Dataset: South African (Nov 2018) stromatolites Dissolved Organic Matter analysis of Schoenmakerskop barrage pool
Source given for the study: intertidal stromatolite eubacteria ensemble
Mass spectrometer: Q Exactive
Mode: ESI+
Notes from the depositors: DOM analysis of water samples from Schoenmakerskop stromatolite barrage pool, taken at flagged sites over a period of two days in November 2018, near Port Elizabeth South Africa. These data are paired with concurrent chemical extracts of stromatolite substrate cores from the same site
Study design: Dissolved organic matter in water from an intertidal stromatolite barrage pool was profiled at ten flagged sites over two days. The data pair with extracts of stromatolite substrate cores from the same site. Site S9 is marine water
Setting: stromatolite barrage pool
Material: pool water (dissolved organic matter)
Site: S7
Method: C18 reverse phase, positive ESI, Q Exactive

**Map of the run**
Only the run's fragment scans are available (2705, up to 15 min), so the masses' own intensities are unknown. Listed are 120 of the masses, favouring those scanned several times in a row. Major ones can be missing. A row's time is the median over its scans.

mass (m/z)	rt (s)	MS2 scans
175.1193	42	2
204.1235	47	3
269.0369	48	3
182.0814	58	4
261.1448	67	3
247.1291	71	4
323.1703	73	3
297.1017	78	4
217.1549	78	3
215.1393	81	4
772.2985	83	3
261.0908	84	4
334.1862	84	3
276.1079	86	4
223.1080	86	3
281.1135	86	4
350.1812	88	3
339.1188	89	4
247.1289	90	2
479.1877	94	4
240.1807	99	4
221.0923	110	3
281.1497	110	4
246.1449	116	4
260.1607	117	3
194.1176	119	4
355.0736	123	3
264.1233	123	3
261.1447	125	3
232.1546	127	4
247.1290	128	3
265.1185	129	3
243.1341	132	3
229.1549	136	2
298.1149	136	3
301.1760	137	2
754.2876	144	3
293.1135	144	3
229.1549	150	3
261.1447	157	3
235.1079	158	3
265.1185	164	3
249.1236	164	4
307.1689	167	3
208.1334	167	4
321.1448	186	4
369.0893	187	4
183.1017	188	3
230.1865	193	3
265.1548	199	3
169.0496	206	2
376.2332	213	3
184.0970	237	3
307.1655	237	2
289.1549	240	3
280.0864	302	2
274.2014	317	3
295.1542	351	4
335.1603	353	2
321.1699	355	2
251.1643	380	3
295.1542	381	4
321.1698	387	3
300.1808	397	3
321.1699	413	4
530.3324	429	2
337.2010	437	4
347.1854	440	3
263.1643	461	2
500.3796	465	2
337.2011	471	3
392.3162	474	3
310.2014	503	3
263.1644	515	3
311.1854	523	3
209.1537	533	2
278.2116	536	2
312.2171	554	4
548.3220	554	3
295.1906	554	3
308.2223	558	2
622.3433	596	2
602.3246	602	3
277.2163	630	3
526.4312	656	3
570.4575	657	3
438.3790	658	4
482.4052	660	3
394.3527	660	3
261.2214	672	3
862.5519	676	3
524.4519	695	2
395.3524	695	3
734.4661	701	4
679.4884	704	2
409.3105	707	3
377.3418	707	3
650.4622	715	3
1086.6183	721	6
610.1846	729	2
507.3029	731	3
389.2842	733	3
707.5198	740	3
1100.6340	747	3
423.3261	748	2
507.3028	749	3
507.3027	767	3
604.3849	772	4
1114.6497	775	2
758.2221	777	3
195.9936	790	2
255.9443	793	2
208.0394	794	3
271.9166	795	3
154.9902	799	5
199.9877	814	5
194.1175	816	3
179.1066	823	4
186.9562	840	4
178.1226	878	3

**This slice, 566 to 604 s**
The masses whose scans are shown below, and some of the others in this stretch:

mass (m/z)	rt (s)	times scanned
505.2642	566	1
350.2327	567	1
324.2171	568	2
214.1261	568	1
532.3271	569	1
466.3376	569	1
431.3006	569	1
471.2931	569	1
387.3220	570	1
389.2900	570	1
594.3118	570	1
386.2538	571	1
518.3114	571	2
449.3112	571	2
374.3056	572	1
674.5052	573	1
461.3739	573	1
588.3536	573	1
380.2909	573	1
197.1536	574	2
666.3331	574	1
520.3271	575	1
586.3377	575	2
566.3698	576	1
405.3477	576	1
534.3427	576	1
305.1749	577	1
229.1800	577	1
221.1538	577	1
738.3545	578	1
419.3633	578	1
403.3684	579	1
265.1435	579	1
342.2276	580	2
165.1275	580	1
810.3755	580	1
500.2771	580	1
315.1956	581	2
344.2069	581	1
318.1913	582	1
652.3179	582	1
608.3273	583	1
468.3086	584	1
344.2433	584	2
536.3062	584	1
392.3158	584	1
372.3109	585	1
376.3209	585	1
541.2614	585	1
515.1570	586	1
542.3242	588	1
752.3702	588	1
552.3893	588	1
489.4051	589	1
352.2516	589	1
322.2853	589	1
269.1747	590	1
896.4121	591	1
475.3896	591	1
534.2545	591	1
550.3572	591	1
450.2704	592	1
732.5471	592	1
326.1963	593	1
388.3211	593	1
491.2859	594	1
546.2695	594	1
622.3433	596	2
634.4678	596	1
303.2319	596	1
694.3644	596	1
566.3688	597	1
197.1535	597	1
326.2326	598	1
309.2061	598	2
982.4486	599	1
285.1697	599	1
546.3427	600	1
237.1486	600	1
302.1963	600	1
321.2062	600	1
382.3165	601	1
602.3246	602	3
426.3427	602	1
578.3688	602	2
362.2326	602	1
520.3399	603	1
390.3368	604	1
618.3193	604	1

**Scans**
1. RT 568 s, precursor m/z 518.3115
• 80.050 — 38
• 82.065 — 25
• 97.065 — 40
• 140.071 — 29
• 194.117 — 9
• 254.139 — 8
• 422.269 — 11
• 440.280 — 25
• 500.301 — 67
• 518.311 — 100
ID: Composition C29H44NO7+; not identified further. Confidence 0.98.
Fragment ions: 80.050 = C5H6N+; 82.065 = C5H8N+; 97.065 = C6H9O+; 140.071 = C7H10NO2+; 194.117 = C11H16NO2+; 254.139 = C13H20NO4+; 422.269 = C27H36NO3+; 440.280 = C27H38NO4+ (C2H6O3 lost); 500.301 = C29H42NO6+ (H2O lost); 518.311 = C29H44NO7+ precursor

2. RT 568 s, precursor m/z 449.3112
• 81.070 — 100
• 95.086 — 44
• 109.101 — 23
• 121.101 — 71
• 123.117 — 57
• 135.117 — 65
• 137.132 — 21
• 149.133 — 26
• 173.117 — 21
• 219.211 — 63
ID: Ion formula probably C23H45O8+. Another ion of the same compound would help confirm this. Confidence 0.79.
Fragment ions: 81.070 = C6H9+; 95.086 = C7H11+; 109.101 = C8H13+; 123.117 = C9H15+; 135.117 = C10H15+; 137.132 = C10H17+; 149.133 = C11H17+; 173.117 = C9H17O3+; 219.211 = C16H27+

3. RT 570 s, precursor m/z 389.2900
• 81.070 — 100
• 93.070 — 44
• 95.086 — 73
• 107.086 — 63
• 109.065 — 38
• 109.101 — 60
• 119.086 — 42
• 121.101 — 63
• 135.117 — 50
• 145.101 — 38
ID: Formula candidates: C21H41O6+, score 0.87. The first would be C21H40O6 as [M+H]+. Assuming C21H41O6+: assigned product ions: 135.117 C10H15+, 119.086 C9H11+, 109.101 C8H13+, 109.065 C7H9O+, 107.086 C8H11+, 95.086 C7H11+, 93.070 C7H9+, 81.070 C6H9+. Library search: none. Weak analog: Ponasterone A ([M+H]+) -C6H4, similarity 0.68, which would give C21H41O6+.

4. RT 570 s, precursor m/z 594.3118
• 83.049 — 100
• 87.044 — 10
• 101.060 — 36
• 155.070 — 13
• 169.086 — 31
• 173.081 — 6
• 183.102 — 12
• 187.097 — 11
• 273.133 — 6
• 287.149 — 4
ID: C27H48NO13+; most likely C27H44O13 as [M+NH4]+. No structure assigned. Confidence 0.98.
Fragment ions: 83.049 = C5H7O+; 87.044 = C4H7O2+; 101.060 = C5H9O2+; 155.070 = C8H11O3+; 169.086 = C9H13O3+; 173.081 = C8H13O4+; 183.102 = C10H15O3+; 187.097 = C9H15O4+; 273.133 = C13H21O6+; 287.149 = C14H23O6+

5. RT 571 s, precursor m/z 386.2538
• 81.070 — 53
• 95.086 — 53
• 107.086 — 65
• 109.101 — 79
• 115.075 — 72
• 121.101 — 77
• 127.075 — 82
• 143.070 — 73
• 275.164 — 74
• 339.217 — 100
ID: Composition C20H36NO6+; not identified further. Confidence 1.00.
Fragment ions: 81.070 = C6H9+; 95.086 = C7H11+; 107.086 = C8H11+; 109.101 = C8H13+; 115.075 = C6H11O2+; 127.075 = C7H11O2+; 143.070 = C7H11O3+; 275.164 = C17H23O3+; 339.217 = C19H31O5+ (CH5NO lost)

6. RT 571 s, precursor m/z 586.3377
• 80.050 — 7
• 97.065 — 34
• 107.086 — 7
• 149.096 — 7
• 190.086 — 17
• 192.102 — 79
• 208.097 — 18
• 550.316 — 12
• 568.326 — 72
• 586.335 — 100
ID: Ion formula probably C33H48NO8+. Confidence 0.88.
Fragment ions: 80.050 = C5H6N+; 97.065 = C6H9O+; 107.086 = C8H11+; 149.096 = C10H13O+; 190.086 = C11H12NO2+; 192.102 = C11H14NO2+; 208.097 = C11H14NO3+; 550.316 = C33H44NO6+ (2 H2O lost); 568.326 = C33H46NO7+ (H2O lost); 586.335 = C33H48NO8+ precursor

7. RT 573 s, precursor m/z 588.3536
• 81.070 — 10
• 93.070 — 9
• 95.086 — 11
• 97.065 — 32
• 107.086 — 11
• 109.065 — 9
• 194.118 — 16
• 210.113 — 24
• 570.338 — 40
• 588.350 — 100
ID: Ion formula probably C31H51NNaO8+. Another ion of the same compound would help confirm this. Confidence 0.58.
Fragment ions: 81.070 = C6H9+; 93.070 = C7H9+; 95.086 = C7H11+; 97.065 = C6H9O+; 107.086 = C8H11+; 109.065 = C7H9O+; 194.118 = C11H16NO2+; 210.113 = C11H16NO3+; 570.338 = C31H49NNaO7+ (H2O lost); 588.350 = C31H51NNaO8+ precursor

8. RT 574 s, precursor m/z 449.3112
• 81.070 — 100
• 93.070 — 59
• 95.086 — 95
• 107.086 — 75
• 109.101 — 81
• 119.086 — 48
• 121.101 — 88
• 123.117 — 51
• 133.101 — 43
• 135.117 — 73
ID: Formula candidates: C23H45O8+, score 0.86. The first would be C23H44O8 as [M+H]+. Assuming C23H45O8+: fragment formulas: 135.117 C10H15+, 123.117 C9H15+, 119.086 C9H11+, 109.101 C8H13+, 107.086 C8H11+, 95.086 C7H11+, 93.070 C7H9+, 81.070 C6H9+. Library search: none.

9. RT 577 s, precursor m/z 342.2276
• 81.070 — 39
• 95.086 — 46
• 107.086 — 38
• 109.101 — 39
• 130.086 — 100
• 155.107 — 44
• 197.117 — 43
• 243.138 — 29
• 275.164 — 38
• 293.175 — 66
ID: Composition C18H32NO5+; not identified further. Confidence 0.99.
Fragment ions: 81.070 = C6H9+; 95.086 = C7H11+; 107.086 = C8H11+; 109.101 = C8H13+; 155.107 = C9H15O2+; 197.117 = C11H17O3+; 243.138 = C16H19O2+; 275.164 = C17H23O3+; 293.175 = C17H25O4+

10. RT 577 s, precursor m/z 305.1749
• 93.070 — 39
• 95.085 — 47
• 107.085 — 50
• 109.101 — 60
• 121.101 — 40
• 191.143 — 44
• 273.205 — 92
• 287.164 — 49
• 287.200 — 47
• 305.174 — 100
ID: Composition C18H25O4+; not identified further. Confidence 1.00.
Fragment ions: 93.070 = C7H9+; 95.085 = C7H11+; 107.085 = C8H11+; 109.101 = C8H13+; 191.143 = C13H19O+; 287.164 = C18H23O3+ (H2O lost); 305.174 = C18H25O4+ precursor

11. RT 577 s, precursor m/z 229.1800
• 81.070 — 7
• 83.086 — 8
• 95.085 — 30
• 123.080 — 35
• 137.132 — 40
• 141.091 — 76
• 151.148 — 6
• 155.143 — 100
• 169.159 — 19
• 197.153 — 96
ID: C13H25O3+; most likely C13H24O3 as [M+H]+. No structure assigned. Confidence 0.99.
Fragment ions: 81.070 = C6H9+; 83.086 = C6H11+; 95.085 = C7H11+; 137.132 = C10H17+ (C3H8O3 lost); 141.091 = C8H13O2+ (C5H12O lost); 151.148 = C11H19+ (C2H6O3 lost); 155.143 = C10H19O+ (C3H6O2 lost); 169.159 = C11H21O+ (C2H4O2 lost); 197.153 = C12H21O2+ (CH4O lost)

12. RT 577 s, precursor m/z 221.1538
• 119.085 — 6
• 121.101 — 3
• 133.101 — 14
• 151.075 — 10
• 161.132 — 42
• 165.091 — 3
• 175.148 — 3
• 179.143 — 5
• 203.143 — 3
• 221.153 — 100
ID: Composition C14H21O2+; not identified further. Confidence 1.00.
Fragment ions: 119.085 = C9H11+; 151.075 = C9H11O2+ (C5H10 lost); 161.132 = C12H17+ (C2H4O2 lost); 165.091 = C10H13O2+ (C4H8 lost); 175.148 = C13H19+ (CH2O2 lost); 179.143 = C12H19O+ (C2H2O lost); 203.143 = C14H19O+ (H2O lost); 221.153 = C14H21O2+ precursor

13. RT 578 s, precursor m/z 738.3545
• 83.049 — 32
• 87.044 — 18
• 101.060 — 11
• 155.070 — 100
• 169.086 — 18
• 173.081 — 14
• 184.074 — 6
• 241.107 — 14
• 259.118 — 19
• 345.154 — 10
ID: C33H56NO17+; most likely C33H52O17 as [M+NH4]+. No structure assigned. Confidence 0.96. Likely class: Carboxylic acids and derivatives.
Fragment ions: 83.049 = C5H7O+; 87.044 = C4H7O2+; 101.060 = C5H9O2+; 155.070 = C8H11O3+; 169.086 = C9H13O3+; 173.081 = C8H13O4+; 241.107 = C12H17O5+; 259.118 = C12H19O6+; 345.154 = C16H25O8+

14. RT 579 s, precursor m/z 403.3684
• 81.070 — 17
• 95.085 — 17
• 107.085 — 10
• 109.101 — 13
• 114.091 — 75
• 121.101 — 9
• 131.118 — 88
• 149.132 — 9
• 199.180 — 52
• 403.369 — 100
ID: C26H47N2O+; most likely C26H46N2O as [M+H]+. No structure assigned. Confidence 0.98. Likely class: Prenol lipids.
Ranked candidates for C26H46N2O [M+H]+: CC(=O)NCCCCN(CC=C(C)C)CC=C(C)CCC=C(C)CCC=C(C)C (in silico): 16%; not listed: 84%
Fragment ions: 81.070 = C6H9+; 95.085 = C7H11+; 107.085 = C8H11+; 109.101 = C8H13+; 114.091 = C6H12NO+; 131.118 = C6H15N2O+; 149.132 = C11H17+; 199.180 = C11H23N2O+; 403.369 = C26H47N2O+ precursor

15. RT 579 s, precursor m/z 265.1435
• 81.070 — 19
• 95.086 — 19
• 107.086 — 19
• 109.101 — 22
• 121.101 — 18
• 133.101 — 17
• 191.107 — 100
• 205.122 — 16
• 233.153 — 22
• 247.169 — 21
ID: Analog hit: 3a-hydroxy-3,5a,9-trimethyl-2H,3H,3aH,4H,5H,5aH,6H,7H,8H,9bH-naphtho[1,2-b]furan-2-one | CC1=C2C3OC(=O)C(C)C3(O)CCC2(C)CCC1 | [M+H]+ | delta +13.9793 | +O -H2. Ion C15H21O4+, neutral C15H20O4. Treat the relationship as a lead only.
Fragment ions: 81.070 = C6H9+; 95.086 = C7H11+; 107.086 = C8H11+; 109.101 = C8H13+; 191.107 = C12H15O2+ (C3H6O2 lost)

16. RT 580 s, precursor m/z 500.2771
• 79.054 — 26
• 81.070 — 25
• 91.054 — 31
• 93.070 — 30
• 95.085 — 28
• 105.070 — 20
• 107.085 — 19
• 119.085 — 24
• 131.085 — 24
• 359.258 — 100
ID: Level 3: LPE 20:5 | C25H42NO7P | [M+H]+.
Fragment ions: 79.054 = C6H7+; 81.070 = C6H9+; 91.054 = C7H7+; 93.070 = C7H9+; 95.085 = C7H11+; 105.070 = C8H9+; 107.085 = C8H11+; 119.085 = C9H11+; 131.085 = C10H11+; 359.258 = C23H35O3+

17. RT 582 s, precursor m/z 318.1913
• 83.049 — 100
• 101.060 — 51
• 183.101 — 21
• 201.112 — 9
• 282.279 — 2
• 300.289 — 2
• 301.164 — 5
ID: Composition C15H28NO6+; not identified further. Confidence 1.00.
Fragment ions: 83.049 = C5H7O+; 101.060 = C5H9O2+; 183.101 = C10H15O3+; 201.112 = C10H17O4+; 301.164 = C15H25O6+ (NH3 lost)

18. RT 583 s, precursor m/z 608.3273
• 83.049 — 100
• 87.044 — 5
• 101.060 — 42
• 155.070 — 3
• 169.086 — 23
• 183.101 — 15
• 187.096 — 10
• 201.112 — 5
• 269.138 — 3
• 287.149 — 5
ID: C28H50NO13+; most likely C28H46O13 as [M+NH4]+. No structure assigned. Confidence 0.99. Likely class: Carboxylic acids and derivatives.
Fragment ions: 83.049 = C5H7O+; 87.044 = C4H7O2+; 101.060 = C5H9O2+; 169.086 = C9H13O3+; 183.101 = C10H15O3+; 187.096 = C9H15O4+; 201.112 = C10H17O4+; 287.149 = C14H23O6+

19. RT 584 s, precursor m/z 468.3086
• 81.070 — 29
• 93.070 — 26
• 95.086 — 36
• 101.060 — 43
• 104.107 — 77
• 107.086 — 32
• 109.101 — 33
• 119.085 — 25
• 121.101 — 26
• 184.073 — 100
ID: Level 3: LPC 14:0 | C22H46NO7P | [M+H]+.
Fragment ions: 81.070 = C6H9+; 93.070 = C7H9+; 95.086 = C7H11+; 101.060 = C5H9O2+; 104.107 = C5H14NO+; 107.086 = C8H11+; 109.101 = C8H13+; 119.085 = C9H11+; 184.073 = C5H15NO4P+

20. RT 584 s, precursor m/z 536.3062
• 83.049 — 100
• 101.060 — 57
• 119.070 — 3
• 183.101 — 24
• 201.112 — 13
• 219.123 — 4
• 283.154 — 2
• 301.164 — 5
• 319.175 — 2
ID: C25H46NO11+; most likely C25H42O11 as [M+NH4]+. No structure assigned. Confidence 0.94.
Fragment ions: 83.049 = C5H7O+; 101.060 = C5H9O2+; 183.101 = C10H15O3+; 201.112 = C10H17O4+; 301.164 = C15H25O6+

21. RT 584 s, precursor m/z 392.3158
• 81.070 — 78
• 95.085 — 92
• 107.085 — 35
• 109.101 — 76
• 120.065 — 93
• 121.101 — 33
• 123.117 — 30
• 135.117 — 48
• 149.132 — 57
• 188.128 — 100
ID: C24H42NO3+; most likely C24H41NO3 as [M+H]+. No structure assigned. Confidence 0.79.
Fragment ions: 81.070 = C6H9+; 95.085 = C7H11+; 107.085 = C8H11+; 109.101 = C8H13+; 120.065 = C4H10NO3+; 123.117 = C9H15+; 135.117 = C10H15+; 149.132 = C11H17+; 188.128 = C9H18NO3+

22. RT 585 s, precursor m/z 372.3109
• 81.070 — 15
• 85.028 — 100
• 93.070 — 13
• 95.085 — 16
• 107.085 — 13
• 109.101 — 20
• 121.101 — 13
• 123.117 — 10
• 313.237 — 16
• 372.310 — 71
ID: Ion formula probably C21H42NO4+. Confidence 0.85.
Fragment ions: 81.070 = C6H9+; 85.028 = C4H5O2+; 93.070 = C7H9+; 95.085 = C7H11+; 107.085 = C8H11+; 109.101 = C8H13+; 123.117 = C9H15+; 313.237 = C18H33O4+ (C3H9N lost); 372.310 = C21H42NO4+ precursor

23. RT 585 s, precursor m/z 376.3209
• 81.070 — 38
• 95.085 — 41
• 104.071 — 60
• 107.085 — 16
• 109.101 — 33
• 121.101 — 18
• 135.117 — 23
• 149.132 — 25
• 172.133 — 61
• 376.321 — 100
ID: C24H42NO2+; most likely C24H41NO2 as [M+H]+. No structure assigned. Confidence 0.94.
Fragment ions: 81.070 = C6H9+; 95.085 = C7H11+; 104.071 = C4H10NO2+; 107.085 = C8H11+; 109.101 = C8H13+; 135.117 = C10H15+; 149.132 = C11H17+; 172.133 = C9H18NO2+; 376.321 = C24H42NO2+ precursor

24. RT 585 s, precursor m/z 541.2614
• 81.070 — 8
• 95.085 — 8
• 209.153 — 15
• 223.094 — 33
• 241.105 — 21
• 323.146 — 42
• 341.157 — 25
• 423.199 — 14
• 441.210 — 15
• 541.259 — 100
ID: Appears at about the same time as scan 20, and the two masses fit one molecule, C25H42O11, as [M+NH4]+ there and [M+Na]+ here. Without that clue: Low-mass fragments fit 95.085 C7H11+, 81.070 C6H9+. No formula scored well. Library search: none.

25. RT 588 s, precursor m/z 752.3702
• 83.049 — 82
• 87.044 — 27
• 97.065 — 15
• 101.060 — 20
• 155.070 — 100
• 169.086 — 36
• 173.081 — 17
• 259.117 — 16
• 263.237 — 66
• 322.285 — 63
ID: C34H58NO17+; most likely C34H54O17 as [M+NH4]+. No structure assigned. Confidence 0.87.
Ranked candidates for C34H54O17 [M+NH4]+: CCOC(=O)CC(C)OC(=O)CC(C)OC(=O)CC(C)OC(=O)CC(C)OC(=O)CC(C)OC(=O)CC(C)OC(=O)CC(C)OC(=O)CC(C)O (in silico): 10%; not listed: 90%
Fragment ions: 83.049 = C5H7O+; 87.044 = C4H7O2+; 97.065 = C6H9O+; 101.060 = C5H9O2+; 155.070 = C8H11O3+; 169.086 = C9H13O3+; 173.081 = C8H13O4+; 259.117 = C12H19O6+; 263.237 = C18H31O+

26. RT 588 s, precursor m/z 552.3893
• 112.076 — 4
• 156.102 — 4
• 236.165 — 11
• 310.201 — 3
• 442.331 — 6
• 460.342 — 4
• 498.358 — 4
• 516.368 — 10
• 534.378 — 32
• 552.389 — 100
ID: Composition C31H54NO7+; not identified further. Confidence 0.99.
Fragment ions: 112.076 = C6H10NO+; 156.102 = C8H14NO2+; 236.165 = C14H22NO2+; 310.201 = C17H28NO4+; 442.331 = C28H44NO3+; 460.342 = C28H46NO4+ (C3H8O3 lost); 498.358 = C31H48NO4+ (3 H2O lost); 516.368 = C31H50NO5+ (2 H2O lost); 534.378 = C31H52NO6+ (H2O lost); 552.389 = C31H54NO7+ precursor

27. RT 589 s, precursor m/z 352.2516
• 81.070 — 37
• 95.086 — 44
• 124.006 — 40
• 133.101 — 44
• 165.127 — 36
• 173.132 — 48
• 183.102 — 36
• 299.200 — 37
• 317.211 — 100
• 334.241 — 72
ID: C17H38NO4S+; most likely C17H37NO4S as [M+H]+. No structure assigned. A better scan would help confirm this. Confidence 0.87.
Fragment ions: 81.070 = C6H9+; 95.086 = C7H11+; 124.006 = C2H6NO3S+; 165.127 = C11H17O+; 173.132 = C13H17+; 183.102 = C10H15O3+; 334.241 = C17H36NO3S+ (H2O lost)

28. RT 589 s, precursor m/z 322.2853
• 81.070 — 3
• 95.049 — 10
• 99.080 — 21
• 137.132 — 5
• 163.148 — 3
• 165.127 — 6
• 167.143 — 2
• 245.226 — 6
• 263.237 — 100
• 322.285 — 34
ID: Composition C19H36N3O+; not identified further. Confidence 0.95.
Fragment ions: 95.049 = C6H7O+; 99.080 = C6H11O+; 137.132 = C10H17+; 165.127 = C11H17O+; 245.226 = C18H29+ (CH7N3O lost); 263.237 = C18H31O+ (CH5N3 lost); 322.285 = C19H36N3O+ precursor

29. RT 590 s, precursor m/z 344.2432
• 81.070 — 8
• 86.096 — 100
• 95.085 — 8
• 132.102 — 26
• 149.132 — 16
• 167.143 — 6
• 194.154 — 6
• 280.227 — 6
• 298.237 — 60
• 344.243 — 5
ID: Level 3: related to the [M+H]+ ion of 3-hydroxydecanoyl leucine, CCCCCCCC(O)CC(=O)NC(CC(C)C)C(=O)O, with +C2H2O (+42.0106 Da). Ion C18H34NO5+, neutral C18H33NO5. The scaffold is a hypothesis.
Fragment ions: 81.070 = C6H9+; 86.096 = C5H12N+; 95.085 = C7H11+; 132.102 = C6H14NO2+; 280.227 = C17H30NO2+ (CH2O2 + H2O lost); 298.237 = C17H32NO3+ (CH2O2 lost); 344.243 = C18H34NO5+ precursor

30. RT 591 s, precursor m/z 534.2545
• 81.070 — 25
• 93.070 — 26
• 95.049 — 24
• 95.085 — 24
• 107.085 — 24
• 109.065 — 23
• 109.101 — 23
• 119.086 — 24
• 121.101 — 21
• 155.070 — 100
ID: C24H40NO12+; most likely C24H36O12 as [M+NH4]+. No structure assigned. Confidence 0.96.
Ranked candidates for C24H36O12 [M+NH4]+: CC1CC(=O)OC(C)CC(=O)OC(C)CC(=O)OC(C)CC(=O)OC(C)CC(=O)OC(C)CC(=O)O1: 37%; not listed: 63%
Fragment ions: 81.070 = C6H9+; 93.070 = C7H9+; 95.049 = C6H7O+; 95.085 = C7H11+; 107.085 = C8H11+; 109.065 = C7H9O+; 109.101 = C8H13+; 119.086 = C9H11+; 155.070 = C8H11O3+

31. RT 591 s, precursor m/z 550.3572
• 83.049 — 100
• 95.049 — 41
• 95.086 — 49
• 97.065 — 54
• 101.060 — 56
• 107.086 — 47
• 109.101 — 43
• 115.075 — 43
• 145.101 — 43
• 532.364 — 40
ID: Low-mass fragments fit 115.075 C6H11O2+, 109.101 C8H13+, 107.086 C8H11+, 101.060 C5H9O2+, 97.065 C6H9O+, 95.086 C7H11+, 95.049 C6H7O+, 83.049 C5H7O+. Formula candidates: C27H52NO10+, score 0.17. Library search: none.

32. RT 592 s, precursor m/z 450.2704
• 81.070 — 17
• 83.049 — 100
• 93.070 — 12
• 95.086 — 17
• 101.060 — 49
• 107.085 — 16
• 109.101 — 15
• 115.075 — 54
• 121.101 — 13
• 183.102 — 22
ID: Formula candidates: C21H40NO9+, score 0.83. The first would be C21H36O9 as [M+NH4]+. Assuming C21H40NO9+: fragments: 183.102 C10H15O3+, 115.075 C6H11O2+, 109.101 C8H13+, 107.085 C8H11+, 101.060 C5H9O2+, 95.086 C7H11+, 93.070 C7H9+, 83.049 C5H7O+, 81.070 C6H9+. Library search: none.

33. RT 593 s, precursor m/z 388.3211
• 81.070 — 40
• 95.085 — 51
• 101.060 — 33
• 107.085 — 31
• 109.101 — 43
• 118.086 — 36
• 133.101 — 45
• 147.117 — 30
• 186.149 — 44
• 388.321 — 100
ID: Composition C25H42NO2+; not identified further. Confidence 1.00.
Fragment ions: 81.070 = C6H9+; 95.085 = C7H11+; 101.060 = C5H9O2+; 107.085 = C8H11+; 109.101 = C8H13+; 118.086 = C5H12NO2+; 147.117 = C11H15+; 186.149 = C10H20NO2+; 388.321 = C25H42NO2+ precursor

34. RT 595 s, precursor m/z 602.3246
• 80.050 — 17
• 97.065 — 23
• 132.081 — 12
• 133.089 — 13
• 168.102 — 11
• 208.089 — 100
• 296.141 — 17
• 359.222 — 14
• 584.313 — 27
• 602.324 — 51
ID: Neutral losses: H2O to 584.313. Formula candidates: C33H49NO7P+, score 0.80; C35H44N3O6+, score 0.08. The first would be C33H48NO7P as [M+H]+. Assuming C33H49NO7P+: fragments: 584.313 C33H47NO6P+, 359.222 C22H31O4+, 296.141 C15H23NO3P+, 168.102 C9H14NO2+, 132.081 C9H10N+, 97.065 C6H9O+, 80.050 C5H6N+. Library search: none.

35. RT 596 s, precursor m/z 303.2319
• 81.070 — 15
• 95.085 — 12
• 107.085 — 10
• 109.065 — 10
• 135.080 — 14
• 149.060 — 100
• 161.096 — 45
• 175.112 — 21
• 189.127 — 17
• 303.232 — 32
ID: Composition C20H31O2+; not identified further. Confidence 1.00.
Fragment ions: 81.070 = C6H9+; 95.085 = C7H11+; 107.085 = C8H11+; 109.065 = C7H9O+; 135.080 = C9H11O+; 149.060 = C9H9O2+; 161.096 = C11H13O+; 175.112 = C12H15O+; 189.127 = C13H17O+; 303.232 = C20H31O2+ precursor

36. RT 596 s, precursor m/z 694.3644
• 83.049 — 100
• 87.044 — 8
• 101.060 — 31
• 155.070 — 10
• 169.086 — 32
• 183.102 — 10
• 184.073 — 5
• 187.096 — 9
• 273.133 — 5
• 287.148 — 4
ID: C32H56NO15+; most likely C32H52O15 as [M+NH4]+. No structure assigned. Confidence 0.97. Likely class: Carboxylic acids and derivatives.
Fragment ions: 83.049 = C5H7O+; 87.044 = C4H7O2+; 101.060 = C5H9O2+; 155.070 = C8H11O3+; 169.086 = C9H13O3+; 183.102 = C10H15O3+; 187.096 = C9H15O4+; 273.133 = C13H21O6+; 287.148 = C14H23O6+

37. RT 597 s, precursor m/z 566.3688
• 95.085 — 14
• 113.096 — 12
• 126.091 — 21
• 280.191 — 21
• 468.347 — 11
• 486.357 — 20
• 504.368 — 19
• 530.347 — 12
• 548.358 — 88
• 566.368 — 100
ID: Ion formula probably C31H52NO8+. Confidence 0.82.
Fragment ions: 95.085 = C7H11+; 113.096 = C7H13O+; 126.091 = C7H12NO+; 280.191 = C16H26NO3+; 468.347 = C30H46NO3+; 486.357 = C30H48NO4+ (CH4O4 lost); 504.368 = C30H50NO5+ (CH2O3 lost); 530.347 = C31H48NO6+ (2 H2O lost); 548.358 = C31H50NO7+ (H2O lost); 566.368 = C31H52NO8+ precursor

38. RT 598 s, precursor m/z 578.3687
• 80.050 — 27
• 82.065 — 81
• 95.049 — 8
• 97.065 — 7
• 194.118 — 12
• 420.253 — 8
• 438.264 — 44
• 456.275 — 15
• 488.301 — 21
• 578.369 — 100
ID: Ion formula probably C32H52NO8+. A better scan would help confirm this. Confidence 0.61.
Fragment ions: 80.050 = C5H6N+; 82.065 = C5H8N+; 95.049 = C6H7O+; 97.065 = C6H9O+; 194.118 = C11H16NO2+; 488.301 = C28H42NO6+ (C4H10O2 lost); 578.369 = C32H52NO8+ precursor

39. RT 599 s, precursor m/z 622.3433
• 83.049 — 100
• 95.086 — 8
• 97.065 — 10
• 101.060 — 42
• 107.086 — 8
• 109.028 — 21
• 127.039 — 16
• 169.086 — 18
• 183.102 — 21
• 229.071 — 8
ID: Ion formula probably C29H52NO13+. Confidence 0.87.
Fragment ions: 83.049 = C5H7O+; 95.086 = C7H11+; 97.065 = C6H9O+; 101.060 = C5H9O2+; 107.086 = C8H11+; 109.028 = C6H5O2+; 127.039 = C6H7O3+; 169.086 = C9H13O3+; 183.102 = C10H15O3+; 229.071 = C10H13O6+

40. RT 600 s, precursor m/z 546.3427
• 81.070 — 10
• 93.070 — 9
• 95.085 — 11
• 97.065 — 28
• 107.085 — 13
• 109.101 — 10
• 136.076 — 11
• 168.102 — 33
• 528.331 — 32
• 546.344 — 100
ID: Composition C31H48NO7+; not identified further. Confidence 0.99.
Fragment ions: 81.070 = C6H9+; 93.070 = C7H9+; 95.085 = C7H11+; 97.065 = C6H9O+; 107.085 = C8H11+; 109.101 = C8H13+; 136.076 = C8H10NO+; 168.102 = C9H14NO2+; 528.331 = C31H46NO6+ (H2O lost); 546.344 = C31H48NO7+ precursor

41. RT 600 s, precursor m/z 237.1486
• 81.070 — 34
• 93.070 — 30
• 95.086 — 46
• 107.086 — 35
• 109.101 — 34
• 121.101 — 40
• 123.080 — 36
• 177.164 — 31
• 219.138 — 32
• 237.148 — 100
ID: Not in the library, but it fragments like 6-Oxocativic acid (CC1=CC(=O)C2C(C)(C)CCCC2(C)C1CCC(C)CC(=O)O) offset by -84.0939 = -C6H12. Likely C14H20O3, observed as [M+H]+. The formula is firmer than the structure.
Fragment ions: 81.070 = C6H9+; 93.070 = C7H9+; 95.086 = C7H11+; 107.086 = C8H11+; 109.101 = C8H13+; 219.138 = C14H19O2+ (H2O lost); 237.148 = C14H21O3+ precursor

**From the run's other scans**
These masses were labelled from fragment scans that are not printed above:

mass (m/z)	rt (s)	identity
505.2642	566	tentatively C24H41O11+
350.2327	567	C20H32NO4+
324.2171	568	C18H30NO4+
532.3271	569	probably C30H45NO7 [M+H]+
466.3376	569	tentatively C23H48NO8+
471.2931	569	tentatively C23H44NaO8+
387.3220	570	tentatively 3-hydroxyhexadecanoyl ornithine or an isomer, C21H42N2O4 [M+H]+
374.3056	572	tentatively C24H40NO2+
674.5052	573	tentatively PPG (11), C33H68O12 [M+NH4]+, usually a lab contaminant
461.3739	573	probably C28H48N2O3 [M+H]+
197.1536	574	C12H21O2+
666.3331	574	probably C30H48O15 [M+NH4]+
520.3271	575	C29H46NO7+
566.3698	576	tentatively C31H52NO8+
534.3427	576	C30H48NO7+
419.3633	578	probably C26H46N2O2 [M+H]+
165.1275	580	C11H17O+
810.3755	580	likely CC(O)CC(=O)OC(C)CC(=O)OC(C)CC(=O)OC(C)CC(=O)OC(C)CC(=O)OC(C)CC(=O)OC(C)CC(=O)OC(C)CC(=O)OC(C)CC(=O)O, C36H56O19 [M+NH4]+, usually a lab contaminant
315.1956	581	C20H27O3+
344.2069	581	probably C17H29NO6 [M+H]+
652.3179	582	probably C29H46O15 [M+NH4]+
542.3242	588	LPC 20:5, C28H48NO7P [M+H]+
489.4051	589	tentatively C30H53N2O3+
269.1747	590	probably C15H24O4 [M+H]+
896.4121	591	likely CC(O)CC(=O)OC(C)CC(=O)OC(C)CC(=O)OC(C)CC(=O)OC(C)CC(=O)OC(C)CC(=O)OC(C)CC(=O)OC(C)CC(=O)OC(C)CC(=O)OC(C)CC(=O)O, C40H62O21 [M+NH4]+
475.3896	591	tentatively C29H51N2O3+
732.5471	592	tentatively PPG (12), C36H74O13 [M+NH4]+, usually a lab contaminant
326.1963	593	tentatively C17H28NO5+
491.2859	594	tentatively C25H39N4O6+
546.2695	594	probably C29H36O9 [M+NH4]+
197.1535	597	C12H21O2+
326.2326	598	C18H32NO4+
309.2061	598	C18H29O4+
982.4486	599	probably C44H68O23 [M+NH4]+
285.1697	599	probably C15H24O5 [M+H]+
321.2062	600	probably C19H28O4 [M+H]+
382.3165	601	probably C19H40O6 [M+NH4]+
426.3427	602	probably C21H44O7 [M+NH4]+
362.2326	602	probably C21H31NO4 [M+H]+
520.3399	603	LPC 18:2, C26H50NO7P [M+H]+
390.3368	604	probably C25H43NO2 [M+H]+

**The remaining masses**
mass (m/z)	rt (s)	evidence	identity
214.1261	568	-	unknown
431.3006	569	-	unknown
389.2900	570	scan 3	unknown
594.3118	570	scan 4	probably C27H44O13 [M+NH4]+
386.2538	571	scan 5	C20H36NO6+
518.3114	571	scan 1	C29H44NO7+
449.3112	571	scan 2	tentatively C23H45O8+
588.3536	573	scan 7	tentatively C31H51NNaO8+
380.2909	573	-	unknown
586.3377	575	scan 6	tentatively C33H48NO8+
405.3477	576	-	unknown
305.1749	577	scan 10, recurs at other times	C18H25O4+ (perhaps background, or a peak's tail)
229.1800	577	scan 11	probably C13H24O3 [M+H]+
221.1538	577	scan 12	C14H21O2+
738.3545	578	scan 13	probably C33H52O17 [M+NH4]+
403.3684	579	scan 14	probably C26H46N2O [M+H]+
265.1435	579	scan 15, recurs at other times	probably C15H20O4 [M+H]+ (perhaps background, or a peak's tail)
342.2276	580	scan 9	C18H32NO5+
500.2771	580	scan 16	LPE 20:5, C25H42NO7P [M+H]+
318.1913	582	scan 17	C15H28NO6+
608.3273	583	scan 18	probably C28H46O13 [M+NH4]+
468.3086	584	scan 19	LPC 14:0, C22H46NO7P [M+H]+
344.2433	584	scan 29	probably C18H33NO5 [M+H]+
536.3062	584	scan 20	probably C25H42O11 [M+NH4]+
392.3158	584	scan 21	probably C24H41NO3 [M+H]+
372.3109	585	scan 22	tentatively C21H42NO4+
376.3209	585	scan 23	probably C24H41NO2 [M+H]+
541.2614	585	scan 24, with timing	probably [M+Na]+ of the molecule that gives 536.3062 (C25H42O11)
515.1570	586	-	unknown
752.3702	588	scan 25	probably C34H54O17 [M+NH4]+
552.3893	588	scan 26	C31H54NO7+
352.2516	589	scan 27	probably C17H37NO4S [M+H]+
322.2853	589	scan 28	C19H36N3O+
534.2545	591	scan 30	probably C24H36O12 [M+NH4]+
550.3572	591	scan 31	unknown
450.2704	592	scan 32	unknown
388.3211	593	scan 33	C25H42NO2+
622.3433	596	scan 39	tentatively C29H52NO13+
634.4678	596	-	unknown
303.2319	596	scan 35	C20H31O2+
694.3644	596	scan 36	probably C32H52O15 [M+NH4]+
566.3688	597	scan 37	tentatively C31H52NO8+
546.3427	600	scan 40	C31H48NO7+
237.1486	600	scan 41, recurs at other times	probably C14H20O3 [M+H]+ (perhaps background, or a peak's tail)
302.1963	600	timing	probably [M+NH4]+ of the molecule that gives 285.1697 (C15H24O5)
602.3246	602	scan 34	unknown
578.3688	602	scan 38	tentatively C32H52NO8+
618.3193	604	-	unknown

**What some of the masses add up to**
- At 584 s, 2 masses probably come from one molecule, C25H42O11: 536.3062 [M+NH4]+ and 541.2614 [M+Na]+.
- At 599 s, 2 masses probably come from one molecule, C15H24O5: 285.1697 [M+H]+ and 302.1963 [M+NH4]+.